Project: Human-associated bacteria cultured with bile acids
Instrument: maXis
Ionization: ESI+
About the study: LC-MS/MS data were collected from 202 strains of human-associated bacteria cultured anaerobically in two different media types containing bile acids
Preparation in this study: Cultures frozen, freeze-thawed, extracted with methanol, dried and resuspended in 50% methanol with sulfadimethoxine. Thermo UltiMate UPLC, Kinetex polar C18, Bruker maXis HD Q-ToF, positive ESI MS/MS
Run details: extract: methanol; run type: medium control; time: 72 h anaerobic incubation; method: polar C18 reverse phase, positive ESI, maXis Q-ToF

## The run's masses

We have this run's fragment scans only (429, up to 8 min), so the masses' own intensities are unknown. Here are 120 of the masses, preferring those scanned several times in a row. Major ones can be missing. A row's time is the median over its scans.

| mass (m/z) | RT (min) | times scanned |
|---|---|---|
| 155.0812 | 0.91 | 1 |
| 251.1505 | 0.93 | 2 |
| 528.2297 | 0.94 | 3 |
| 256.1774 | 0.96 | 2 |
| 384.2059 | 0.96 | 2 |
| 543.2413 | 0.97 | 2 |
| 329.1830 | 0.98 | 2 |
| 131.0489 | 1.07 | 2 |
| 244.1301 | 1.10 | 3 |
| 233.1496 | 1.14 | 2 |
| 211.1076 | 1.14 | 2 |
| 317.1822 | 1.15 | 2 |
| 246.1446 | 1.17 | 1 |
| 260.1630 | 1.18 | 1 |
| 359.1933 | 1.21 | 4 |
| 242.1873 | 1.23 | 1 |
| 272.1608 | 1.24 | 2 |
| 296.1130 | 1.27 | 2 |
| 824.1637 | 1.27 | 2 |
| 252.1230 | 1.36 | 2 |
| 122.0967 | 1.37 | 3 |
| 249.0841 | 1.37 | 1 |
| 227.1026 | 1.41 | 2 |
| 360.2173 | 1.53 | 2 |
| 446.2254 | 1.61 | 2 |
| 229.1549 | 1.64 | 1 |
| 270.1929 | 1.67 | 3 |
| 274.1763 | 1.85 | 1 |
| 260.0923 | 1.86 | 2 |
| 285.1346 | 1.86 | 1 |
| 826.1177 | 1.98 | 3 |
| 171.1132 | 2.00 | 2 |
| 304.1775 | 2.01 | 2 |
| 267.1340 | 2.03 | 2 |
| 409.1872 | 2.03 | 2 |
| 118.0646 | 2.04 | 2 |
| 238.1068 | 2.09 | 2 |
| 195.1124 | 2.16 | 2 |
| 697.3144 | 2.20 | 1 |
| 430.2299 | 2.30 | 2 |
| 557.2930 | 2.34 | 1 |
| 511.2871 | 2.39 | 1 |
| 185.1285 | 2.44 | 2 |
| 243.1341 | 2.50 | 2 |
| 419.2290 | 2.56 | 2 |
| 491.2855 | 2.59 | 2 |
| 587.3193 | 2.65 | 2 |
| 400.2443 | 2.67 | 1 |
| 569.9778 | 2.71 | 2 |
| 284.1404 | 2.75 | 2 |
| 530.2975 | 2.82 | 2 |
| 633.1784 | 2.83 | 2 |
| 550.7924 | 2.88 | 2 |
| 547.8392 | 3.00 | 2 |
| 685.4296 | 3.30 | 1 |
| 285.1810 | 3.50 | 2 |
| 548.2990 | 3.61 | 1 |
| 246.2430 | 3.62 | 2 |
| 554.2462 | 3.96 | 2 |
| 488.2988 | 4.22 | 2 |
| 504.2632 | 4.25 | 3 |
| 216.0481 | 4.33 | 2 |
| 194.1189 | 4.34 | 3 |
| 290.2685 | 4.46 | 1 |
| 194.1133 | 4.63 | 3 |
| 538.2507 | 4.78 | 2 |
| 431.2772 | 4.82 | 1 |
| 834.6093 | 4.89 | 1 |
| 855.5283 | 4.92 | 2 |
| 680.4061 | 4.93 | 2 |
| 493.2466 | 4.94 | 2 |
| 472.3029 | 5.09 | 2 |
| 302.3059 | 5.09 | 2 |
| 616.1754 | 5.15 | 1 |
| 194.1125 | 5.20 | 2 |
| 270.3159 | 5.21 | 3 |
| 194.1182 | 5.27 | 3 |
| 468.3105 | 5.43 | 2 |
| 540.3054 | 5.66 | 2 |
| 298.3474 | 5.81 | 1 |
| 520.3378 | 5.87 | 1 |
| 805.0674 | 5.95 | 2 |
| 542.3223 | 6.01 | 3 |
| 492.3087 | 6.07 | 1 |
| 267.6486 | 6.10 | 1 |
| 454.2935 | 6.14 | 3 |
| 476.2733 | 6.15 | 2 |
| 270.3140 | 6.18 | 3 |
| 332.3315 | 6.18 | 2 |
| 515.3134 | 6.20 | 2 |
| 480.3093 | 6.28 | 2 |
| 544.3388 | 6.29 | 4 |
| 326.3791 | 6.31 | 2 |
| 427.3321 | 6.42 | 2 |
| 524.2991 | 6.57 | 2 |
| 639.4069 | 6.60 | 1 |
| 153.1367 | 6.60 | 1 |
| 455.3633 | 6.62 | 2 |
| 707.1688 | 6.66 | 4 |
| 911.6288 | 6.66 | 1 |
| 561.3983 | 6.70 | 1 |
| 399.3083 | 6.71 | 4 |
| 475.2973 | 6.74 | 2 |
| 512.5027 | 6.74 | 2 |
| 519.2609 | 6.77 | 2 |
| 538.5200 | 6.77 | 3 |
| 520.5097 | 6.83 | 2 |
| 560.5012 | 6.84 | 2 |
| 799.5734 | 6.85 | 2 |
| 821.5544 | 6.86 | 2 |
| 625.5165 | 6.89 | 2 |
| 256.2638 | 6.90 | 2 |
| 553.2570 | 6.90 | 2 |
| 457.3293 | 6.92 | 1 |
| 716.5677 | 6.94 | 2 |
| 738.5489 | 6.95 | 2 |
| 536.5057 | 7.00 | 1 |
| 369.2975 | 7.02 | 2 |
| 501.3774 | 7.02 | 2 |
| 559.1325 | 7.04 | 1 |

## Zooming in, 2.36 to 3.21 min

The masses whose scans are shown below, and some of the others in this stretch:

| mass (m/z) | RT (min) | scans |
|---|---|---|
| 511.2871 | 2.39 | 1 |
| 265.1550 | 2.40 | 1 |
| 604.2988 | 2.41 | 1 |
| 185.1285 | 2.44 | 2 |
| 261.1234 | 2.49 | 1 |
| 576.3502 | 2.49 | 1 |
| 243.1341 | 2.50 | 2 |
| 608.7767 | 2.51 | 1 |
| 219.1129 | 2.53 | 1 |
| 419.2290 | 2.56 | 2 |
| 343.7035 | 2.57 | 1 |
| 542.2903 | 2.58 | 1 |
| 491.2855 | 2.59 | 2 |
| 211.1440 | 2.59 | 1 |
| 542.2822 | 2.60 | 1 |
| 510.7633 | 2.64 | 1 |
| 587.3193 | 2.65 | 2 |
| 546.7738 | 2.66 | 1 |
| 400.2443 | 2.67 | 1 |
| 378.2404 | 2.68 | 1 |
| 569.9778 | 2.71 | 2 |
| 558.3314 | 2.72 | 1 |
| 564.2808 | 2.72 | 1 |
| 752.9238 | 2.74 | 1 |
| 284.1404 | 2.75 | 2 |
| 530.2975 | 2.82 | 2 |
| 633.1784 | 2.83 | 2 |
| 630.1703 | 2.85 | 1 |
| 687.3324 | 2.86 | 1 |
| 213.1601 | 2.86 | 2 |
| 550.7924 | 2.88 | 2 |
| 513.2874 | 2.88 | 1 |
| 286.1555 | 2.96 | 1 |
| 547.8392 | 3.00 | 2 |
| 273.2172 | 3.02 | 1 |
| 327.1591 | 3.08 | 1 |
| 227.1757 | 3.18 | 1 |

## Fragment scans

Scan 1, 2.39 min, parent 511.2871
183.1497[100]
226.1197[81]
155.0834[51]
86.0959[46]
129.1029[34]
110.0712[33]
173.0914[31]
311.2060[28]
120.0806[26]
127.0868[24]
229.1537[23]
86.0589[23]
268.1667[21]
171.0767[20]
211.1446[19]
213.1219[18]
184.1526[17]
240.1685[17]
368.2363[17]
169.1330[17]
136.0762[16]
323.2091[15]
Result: Ion formula probably C23H39N6O7+.
Annotated peaks:
86.0959 C5H12N+
110.0712 C5H8N3+
120.0806 C8H10N+
127.0868 C6H11N2O+
129.1029 C6H13N2O+
136.0762 C8H10NO+
169.1330 C9H17N2O+
171.0767 C7H11N2O3+
173.0914 C7H13N2O3+
183.1497 C10H19N2O+
211.1446 C11H19N2O2+
213.1219 C8H15N5O2+•
226.1197 C12H18O4+•
229.1537 C11H21N2O3+
240.1685 C10H20N6O+•
268.1667 C15H24O4+•
323.2091 C18H29NO4+•

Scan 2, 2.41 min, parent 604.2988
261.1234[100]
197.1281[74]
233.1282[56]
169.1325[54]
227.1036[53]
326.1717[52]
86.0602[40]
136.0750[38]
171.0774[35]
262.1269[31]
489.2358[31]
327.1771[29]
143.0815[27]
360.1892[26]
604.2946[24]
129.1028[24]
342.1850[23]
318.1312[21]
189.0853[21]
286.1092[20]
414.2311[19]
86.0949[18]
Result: [M+H]+ of C29H41N5O9; a weak lead is beta-casochemotide-1, CC(C)C(NC(=O)C1CCCN1C(=O)C(N)Cc1ccc(O)cc1)C(=O)NC(CCC(=O)O)C(=O)N1CCCC1C(=O)O or something close to it.
Annotated peaks:
86.0602 C4H8NO+
129.1028 C6H13N2O+
136.0750 C8H10NO+
143.0815 C6H11N2O2+
169.1325 C9H17N2O+
197.1281 C10H17N2O2+
233.1282 C13H17N2O2+
261.1234 C14H17N2O3+
286.1092 C17H12N5+
327.1771 C15H25N3O5+•
360.1892 C16H28N2O7+•
604.2946 precursor

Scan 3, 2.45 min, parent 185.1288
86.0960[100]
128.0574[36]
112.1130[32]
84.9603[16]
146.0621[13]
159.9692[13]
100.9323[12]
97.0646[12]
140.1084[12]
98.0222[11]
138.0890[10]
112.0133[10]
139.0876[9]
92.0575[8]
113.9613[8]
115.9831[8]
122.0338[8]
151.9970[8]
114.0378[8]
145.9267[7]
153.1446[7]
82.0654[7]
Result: Ion formula probably C9H17N2O2+. Class: Carboxylic acids and derivatives.
Annotated peaks:
82.0654 C5H8N+
86.0960 C5H12N+ (C4H5NO2 lost)
97.0646 C6H9O+ (C3H8N2O lost)

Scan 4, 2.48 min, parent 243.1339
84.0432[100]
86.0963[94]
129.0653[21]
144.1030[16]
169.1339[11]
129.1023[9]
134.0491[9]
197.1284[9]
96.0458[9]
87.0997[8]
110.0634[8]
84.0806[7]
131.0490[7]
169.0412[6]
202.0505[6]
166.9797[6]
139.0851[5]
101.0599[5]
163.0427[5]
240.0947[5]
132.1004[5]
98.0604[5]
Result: C11H19N2O4+; most likely C11H18N2O4 as [M+H]+. No structure assigned. A better scan would help confirm this.
Annotated peaks:
84.0806 C5H10N+
86.0963 C5H12N+
98.0604 C5H8NO+
101.0599 C5H9O2+
129.0653 C5H9N2O2+
129.1023 C6H13N2O+
131.0490 C9H7O+
169.1339 C9H17N2O+ (C2H2O3 lost)
197.1284 C10H17N2O2+ (CH2O2 lost)

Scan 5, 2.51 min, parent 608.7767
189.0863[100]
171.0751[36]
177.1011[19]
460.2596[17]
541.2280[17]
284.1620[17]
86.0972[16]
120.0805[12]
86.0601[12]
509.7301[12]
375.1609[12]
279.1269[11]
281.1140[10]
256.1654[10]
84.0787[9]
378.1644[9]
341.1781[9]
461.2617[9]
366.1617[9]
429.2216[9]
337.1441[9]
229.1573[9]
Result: By mass alone: 120.0805 C8H10N+, 86.0601 C4H8NO+.

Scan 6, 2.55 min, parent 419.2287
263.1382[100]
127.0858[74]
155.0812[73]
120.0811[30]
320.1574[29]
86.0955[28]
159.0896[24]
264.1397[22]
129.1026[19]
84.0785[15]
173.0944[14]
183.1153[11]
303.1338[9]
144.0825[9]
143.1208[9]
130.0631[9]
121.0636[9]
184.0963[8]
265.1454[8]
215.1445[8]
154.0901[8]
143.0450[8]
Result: Ion formula probably C21H31N4O5+.
Annotated peaks:
86.0955 C5H12N+
120.0811 C8H10N+
127.0858 C6H11N2O+
129.1026 C6H13N2O+
143.0450 C5H7N2O3+
155.0812 C7H11N2O2+
173.0944 C10H11N3+•
184.0963 C9H14NO3+
263.1382 C14H19N2O3+
303.1338 C16H19N2O4+

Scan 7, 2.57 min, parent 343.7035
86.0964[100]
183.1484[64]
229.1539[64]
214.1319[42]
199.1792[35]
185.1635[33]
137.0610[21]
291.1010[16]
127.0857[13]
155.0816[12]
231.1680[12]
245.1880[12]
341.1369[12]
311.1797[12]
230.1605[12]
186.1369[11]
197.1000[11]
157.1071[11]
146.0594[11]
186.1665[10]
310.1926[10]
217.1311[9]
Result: By mass alone: 86.0964 C5H12N+. Possible markers: 86.0964 (leucine or isoleucine immonium).

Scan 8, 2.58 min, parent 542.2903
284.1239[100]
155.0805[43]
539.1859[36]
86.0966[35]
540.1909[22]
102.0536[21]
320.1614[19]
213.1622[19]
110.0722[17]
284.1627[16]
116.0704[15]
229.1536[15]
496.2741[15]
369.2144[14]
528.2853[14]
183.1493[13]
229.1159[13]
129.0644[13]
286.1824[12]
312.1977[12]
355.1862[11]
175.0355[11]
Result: By mass alone: 116.0704 C5H10NO2+, 86.0966 C5H12N+. Possible markers: 86.0966 (leucine or isoleucine immonium).

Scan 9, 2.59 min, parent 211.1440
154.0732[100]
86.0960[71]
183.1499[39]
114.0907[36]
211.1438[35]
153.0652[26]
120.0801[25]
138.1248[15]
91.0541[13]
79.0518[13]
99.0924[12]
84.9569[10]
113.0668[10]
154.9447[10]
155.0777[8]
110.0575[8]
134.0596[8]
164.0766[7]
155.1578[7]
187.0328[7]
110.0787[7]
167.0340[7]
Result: [M+H]+ of C11H18N2O2; a weak lead is Cyclo(proline-leucine), CC(C)CC1NC(=O)C2CCCN2C1=O or something close to it. Class: Carboxylic acids and derivatives.
Annotated peaks:
86.0960 C5H12N+
91.0541 C7H7+
99.0924 C5H11N2+
114.0907 C6H12NO+ (C5H7NO lost)
120.0801 C8H10N+ (C3H9NO2 lost)
134.0596 C8H8NO+
153.0652 C7H9N2O2+ (C4H10 lost)
154.0732 C7H10N2O2+•
211.1438 precursor

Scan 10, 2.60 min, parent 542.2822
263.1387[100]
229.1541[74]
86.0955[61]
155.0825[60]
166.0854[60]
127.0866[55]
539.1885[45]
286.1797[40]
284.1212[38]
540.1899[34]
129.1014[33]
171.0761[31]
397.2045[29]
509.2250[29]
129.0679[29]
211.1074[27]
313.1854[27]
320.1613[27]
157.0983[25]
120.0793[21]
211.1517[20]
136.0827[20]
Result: Ion formula probably C24H40N5O9+. Another ion of the same compound would help confirm this.
Annotated peaks:
86.0955 C5H12N+
127.0866 C6H11N2O+
129.1014 C6H13N2O+
166.0854 C9H12NO2+
171.0761 C7H11N2O3+
211.1074 C10H15N2O3+
229.1541 C11H21N2O3+
263.1387 C14H19N2O3+
286.1797 C18H24NO2+

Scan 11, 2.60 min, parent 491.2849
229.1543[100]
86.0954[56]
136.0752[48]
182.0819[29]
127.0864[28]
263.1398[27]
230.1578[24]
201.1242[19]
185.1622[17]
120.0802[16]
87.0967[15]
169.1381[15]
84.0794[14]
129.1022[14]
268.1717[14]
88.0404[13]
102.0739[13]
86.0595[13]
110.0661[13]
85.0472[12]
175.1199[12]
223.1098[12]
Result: C25H39N4O6+; most likely C25H38N4O6 as [M+H]+. No structure assigned. A better scan would help confirm this.
Annotated peaks:
86.0595 C4H8NO+
86.0954 C5H12N+
120.0802 C8H10N+
127.0864 C6H11N2O+
129.1022 C6H13N2O+
136.0752 C8H10NO+
223.1098 C14H13N3+•
229.1543 C11H21N2O3+
Possible structures for C25H38N4O6 [M+H]+ (probability):
tyrosyl-l-valyl-l-prolyl-l-leucine, CC(C)CC(NC(=O)C1CCCN1C(=O)C(NC(=O)C(N)Cc1ccc(O)cc1)C(C)C)C(=O)O 0.18
CCC(C)C(NC(=O)C1CCCN1C(=O)C(NC(=O)C(N)Cc1ccc(O)cc1)C(C)C)C(=O)O (in silico) 0.03
something else 0.79

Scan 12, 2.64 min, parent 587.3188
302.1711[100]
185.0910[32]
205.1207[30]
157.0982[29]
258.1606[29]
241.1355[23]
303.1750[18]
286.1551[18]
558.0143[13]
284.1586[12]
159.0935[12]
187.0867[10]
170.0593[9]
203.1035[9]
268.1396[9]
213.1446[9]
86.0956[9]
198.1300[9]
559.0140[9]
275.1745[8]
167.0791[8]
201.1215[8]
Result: Ion formula probably C29H43N6O7+. A better scan would help confirm this.
Annotated peaks:
86.0956 C5H12N+
170.0593 C11H8NO+
185.0910 C8H13N2O3+
187.0867 C11H11N2O+
203.1035 C9H11N6+
205.1207 C11H15N3O+•
213.1446 C8H17N6O+
258.1606 C15H20N3O+
275.1745 C16H23N2O2+
286.1551 C16H20N3O2+
302.1711 C13H24N3O5+

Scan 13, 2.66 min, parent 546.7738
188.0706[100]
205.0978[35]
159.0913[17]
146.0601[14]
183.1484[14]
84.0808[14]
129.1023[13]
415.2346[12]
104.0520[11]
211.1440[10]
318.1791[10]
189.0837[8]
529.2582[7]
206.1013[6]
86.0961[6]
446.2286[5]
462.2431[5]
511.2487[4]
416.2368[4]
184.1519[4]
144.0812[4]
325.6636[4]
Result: By mass alone: 159.0913 C10H11N2+, 129.1023 C6H13N2O+, 86.0961 C5H12N+, 84.0808 C5H10N+. Possible markers: 159.0913 (tryptophan immonium).

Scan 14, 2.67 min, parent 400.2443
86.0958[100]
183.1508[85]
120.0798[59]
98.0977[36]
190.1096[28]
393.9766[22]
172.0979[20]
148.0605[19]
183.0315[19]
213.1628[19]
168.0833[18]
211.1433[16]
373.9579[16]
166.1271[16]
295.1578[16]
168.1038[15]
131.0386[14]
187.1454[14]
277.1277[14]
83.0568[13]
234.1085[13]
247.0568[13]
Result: Ion formula probably C19H34N3O6+.

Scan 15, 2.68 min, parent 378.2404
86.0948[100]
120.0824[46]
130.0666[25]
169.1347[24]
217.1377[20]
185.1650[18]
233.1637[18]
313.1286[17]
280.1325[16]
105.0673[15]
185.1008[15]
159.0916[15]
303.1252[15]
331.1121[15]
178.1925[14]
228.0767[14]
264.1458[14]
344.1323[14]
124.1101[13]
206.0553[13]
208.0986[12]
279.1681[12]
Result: Ion formula C20H32N3O4+; adduct and structure open. A better scan would help confirm this. Some main peaks are unassigned, so the spectrum may be mixed.

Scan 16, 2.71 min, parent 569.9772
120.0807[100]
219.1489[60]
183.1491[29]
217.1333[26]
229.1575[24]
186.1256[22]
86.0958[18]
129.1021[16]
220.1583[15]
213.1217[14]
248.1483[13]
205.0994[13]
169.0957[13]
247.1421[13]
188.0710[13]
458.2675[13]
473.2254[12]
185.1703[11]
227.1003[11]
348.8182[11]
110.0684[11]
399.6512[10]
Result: By mass alone: 129.1021 C6H13N2O+, 120.0807 C8H10N+, 86.0958 C5H12N+. Possible markers: 120.0807 (phenylalanine immonium), 86.0958 (leucine or isoleucine immonium).

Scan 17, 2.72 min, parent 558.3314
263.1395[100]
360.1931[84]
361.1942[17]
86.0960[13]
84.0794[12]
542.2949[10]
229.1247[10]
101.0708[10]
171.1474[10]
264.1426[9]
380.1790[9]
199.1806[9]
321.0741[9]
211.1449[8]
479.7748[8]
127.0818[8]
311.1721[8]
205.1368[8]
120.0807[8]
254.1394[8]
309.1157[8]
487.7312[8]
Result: Likely CC(C)C(N)C(=O)NC(C(=O)N1CCCC1C(=O)N1CCCC1C(=O)NC(Cc1ccccc1)C(=O)O)C(C)C or a close isomer (C29H43N5O6, [M+H]+). A better scan would help confirm this.
Annotated peaks:
86.0960 C5H12N+
101.0708 C4H9N2O+
120.0807 C8H10N+
199.1806 C11H23N2O+
254.1394 C14H16N5+
263.1395 C14H19N2O3+
360.1931 C21H28O5+•
542.2949 C28H40N5O6+ (CH4 lost)

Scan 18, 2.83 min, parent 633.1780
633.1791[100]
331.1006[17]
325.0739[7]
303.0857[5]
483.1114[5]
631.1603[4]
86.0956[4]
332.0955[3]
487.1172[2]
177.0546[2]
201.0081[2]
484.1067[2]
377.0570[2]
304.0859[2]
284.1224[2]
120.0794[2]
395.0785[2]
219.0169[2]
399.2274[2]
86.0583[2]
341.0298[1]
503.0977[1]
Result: Mass differences fit C6H10O4 to 487.1172.

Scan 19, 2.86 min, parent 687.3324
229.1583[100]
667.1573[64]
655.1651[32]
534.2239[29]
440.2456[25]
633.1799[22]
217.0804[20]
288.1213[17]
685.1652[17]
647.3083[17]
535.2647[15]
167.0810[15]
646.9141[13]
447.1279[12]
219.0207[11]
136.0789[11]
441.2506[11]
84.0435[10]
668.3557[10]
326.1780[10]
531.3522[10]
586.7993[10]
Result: By mass alone: 167.0810 C8H11N2O2+.

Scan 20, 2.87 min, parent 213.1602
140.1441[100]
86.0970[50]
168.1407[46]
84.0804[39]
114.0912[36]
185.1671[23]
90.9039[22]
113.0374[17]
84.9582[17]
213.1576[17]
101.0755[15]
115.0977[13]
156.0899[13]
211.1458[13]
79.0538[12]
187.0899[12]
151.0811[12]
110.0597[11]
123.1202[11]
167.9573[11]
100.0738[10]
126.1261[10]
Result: Ion formula probably C11H21N2O2+. Class: Carboxylic acids and derivatives.
Annotated peaks:
79.0538 C6H7+
84.0804 C5H10N+
86.0970 C5H12N+
110.0597 C6H8NO+
113.0374 C9H5+
114.0912 C6H12NO+ (C5H9NO lost)
140.1441 C9H18N+ (C2H3NO2 lost)
213.1576 precursor

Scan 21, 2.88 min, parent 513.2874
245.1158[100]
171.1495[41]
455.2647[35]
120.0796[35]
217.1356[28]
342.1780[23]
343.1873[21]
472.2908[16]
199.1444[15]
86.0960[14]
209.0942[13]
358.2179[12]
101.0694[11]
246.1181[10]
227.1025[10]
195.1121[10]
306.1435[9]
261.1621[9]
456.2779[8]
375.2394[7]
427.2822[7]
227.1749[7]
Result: By mass alone: 171.1495 C9H19N2O+, 86.0960 C5H12N+.

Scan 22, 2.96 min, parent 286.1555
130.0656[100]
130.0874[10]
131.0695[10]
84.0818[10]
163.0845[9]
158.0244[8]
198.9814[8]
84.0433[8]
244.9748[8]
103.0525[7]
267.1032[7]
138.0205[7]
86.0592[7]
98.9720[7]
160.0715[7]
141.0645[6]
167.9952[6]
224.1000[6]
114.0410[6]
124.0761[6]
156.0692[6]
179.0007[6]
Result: Ion formula probably C16H20N3O2+.
Annotated peaks:
84.0433 C4H6NO+
86.0592 C4H8NO+
124.0761 C7H10NO+
130.0656 C9H8N+

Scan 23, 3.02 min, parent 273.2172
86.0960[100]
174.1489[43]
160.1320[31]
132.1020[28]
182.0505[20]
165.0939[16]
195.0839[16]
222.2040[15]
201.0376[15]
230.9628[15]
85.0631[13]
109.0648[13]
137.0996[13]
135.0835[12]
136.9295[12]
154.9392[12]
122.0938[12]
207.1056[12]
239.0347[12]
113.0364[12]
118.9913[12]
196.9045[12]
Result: Ion formula probably C14H29N2O3+. Some main peaks are unassigned, so the spectrum may be mixed.

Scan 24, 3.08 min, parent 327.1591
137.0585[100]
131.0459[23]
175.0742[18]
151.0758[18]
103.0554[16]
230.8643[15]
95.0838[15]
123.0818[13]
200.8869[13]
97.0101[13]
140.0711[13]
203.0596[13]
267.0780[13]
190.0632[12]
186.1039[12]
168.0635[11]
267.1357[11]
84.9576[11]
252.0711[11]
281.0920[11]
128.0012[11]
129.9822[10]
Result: Ion formula probably C20H23O4+. Some main peaks are unassigned, so the spectrum may be mixed.

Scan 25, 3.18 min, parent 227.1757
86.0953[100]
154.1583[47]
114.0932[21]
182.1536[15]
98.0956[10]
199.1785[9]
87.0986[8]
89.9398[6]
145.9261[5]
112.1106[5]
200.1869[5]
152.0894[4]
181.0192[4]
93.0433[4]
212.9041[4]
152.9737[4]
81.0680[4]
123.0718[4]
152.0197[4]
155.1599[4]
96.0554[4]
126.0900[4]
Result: Ion formula C12H23N2O2+; adduct and structure open. A better scan would help confirm this.
Annotated peaks:
86.0953 C5H12N+
98.0956 C6H12N+
154.1583 C10H20N+ (C2H3NO2 lost)
182.1536 C11H20NO+ (CH3NO lost)
Possible structures (probability):
Leucylleucine, CC(C)CC(N)C(=O)NC(CC(C)C)C(=O)O as [M+H-H2O]+ 0.10
Cyclo(L-leucyl-leucyl), CC(C)CC1NC(=O)C(CC(C)C)NC1=O as [M+H]+ 0.06
Cyclo-(Leu-Ile), CCC(C)C1N=C(O)C(CC(C)C)N=C1O as [M+H]+ 0.05
something else 0.79

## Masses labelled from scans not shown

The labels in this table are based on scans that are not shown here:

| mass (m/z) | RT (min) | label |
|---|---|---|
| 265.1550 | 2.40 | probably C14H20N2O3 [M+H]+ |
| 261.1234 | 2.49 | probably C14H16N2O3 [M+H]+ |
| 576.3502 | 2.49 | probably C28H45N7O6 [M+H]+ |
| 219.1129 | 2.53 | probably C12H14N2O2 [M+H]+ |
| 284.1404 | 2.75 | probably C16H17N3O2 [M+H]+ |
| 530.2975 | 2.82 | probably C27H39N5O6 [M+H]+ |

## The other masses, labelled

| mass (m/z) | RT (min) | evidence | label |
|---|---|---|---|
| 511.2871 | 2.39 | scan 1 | tentatively C23H39N6O7+ |
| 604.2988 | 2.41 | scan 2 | tentatively beta-casochemotide-1 or an isomer, C29H41N5O9 [M+H]+ |
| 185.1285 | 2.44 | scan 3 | tentatively C9H17N2O2+ |
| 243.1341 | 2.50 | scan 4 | probably C11H18N2O4 [M+H]+ |
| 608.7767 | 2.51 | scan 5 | unknown |
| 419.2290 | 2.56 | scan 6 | tentatively C21H31N4O5+ |
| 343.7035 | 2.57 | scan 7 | unknown |
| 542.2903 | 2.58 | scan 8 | unknown |
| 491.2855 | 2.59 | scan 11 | probably C25H38N4O6 [M+H]+ |
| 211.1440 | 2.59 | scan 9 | tentatively Cyclo(proline-leucine) or an isomer, C11H18N2O2 [M+H]+ |
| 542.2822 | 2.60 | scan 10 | tentatively C24H40N5O9+ |
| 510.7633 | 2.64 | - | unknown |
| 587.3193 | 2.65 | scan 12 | tentatively C29H43N6O7+ |
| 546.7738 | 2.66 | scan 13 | unknown |
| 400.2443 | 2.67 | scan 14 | tentatively C19H34N3O6+ |
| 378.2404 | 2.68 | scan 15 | probably C20H32N3O4+ (the spectrum may be mixed) |
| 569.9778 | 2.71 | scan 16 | unknown |
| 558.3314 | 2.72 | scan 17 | likely CC(C)C(N)C(=O)NC(C(=O)N1CCCC1C(=O)N1CCCC1C(=O)NC(Cc1ccccc1)C(=O)O)C(C)C or an isomer, C29H43N5O6 [M+H]+ |
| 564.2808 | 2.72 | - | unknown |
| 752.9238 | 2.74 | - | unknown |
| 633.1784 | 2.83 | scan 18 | unknown |
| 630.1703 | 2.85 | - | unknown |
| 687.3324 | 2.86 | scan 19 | unknown |
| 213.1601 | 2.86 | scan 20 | tentatively C11H21N2O2+ |
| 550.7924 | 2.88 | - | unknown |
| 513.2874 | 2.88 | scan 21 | unknown |
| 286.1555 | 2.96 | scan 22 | tentatively C16H20N3O2+ |
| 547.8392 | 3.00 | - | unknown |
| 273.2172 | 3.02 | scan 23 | tentatively C14H29N2O3+ (the spectrum may be mixed) |
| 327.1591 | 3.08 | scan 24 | tentatively C20H23O4+ (the spectrum may be mixed) |
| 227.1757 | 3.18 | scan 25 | probably C12H23N2O2+ |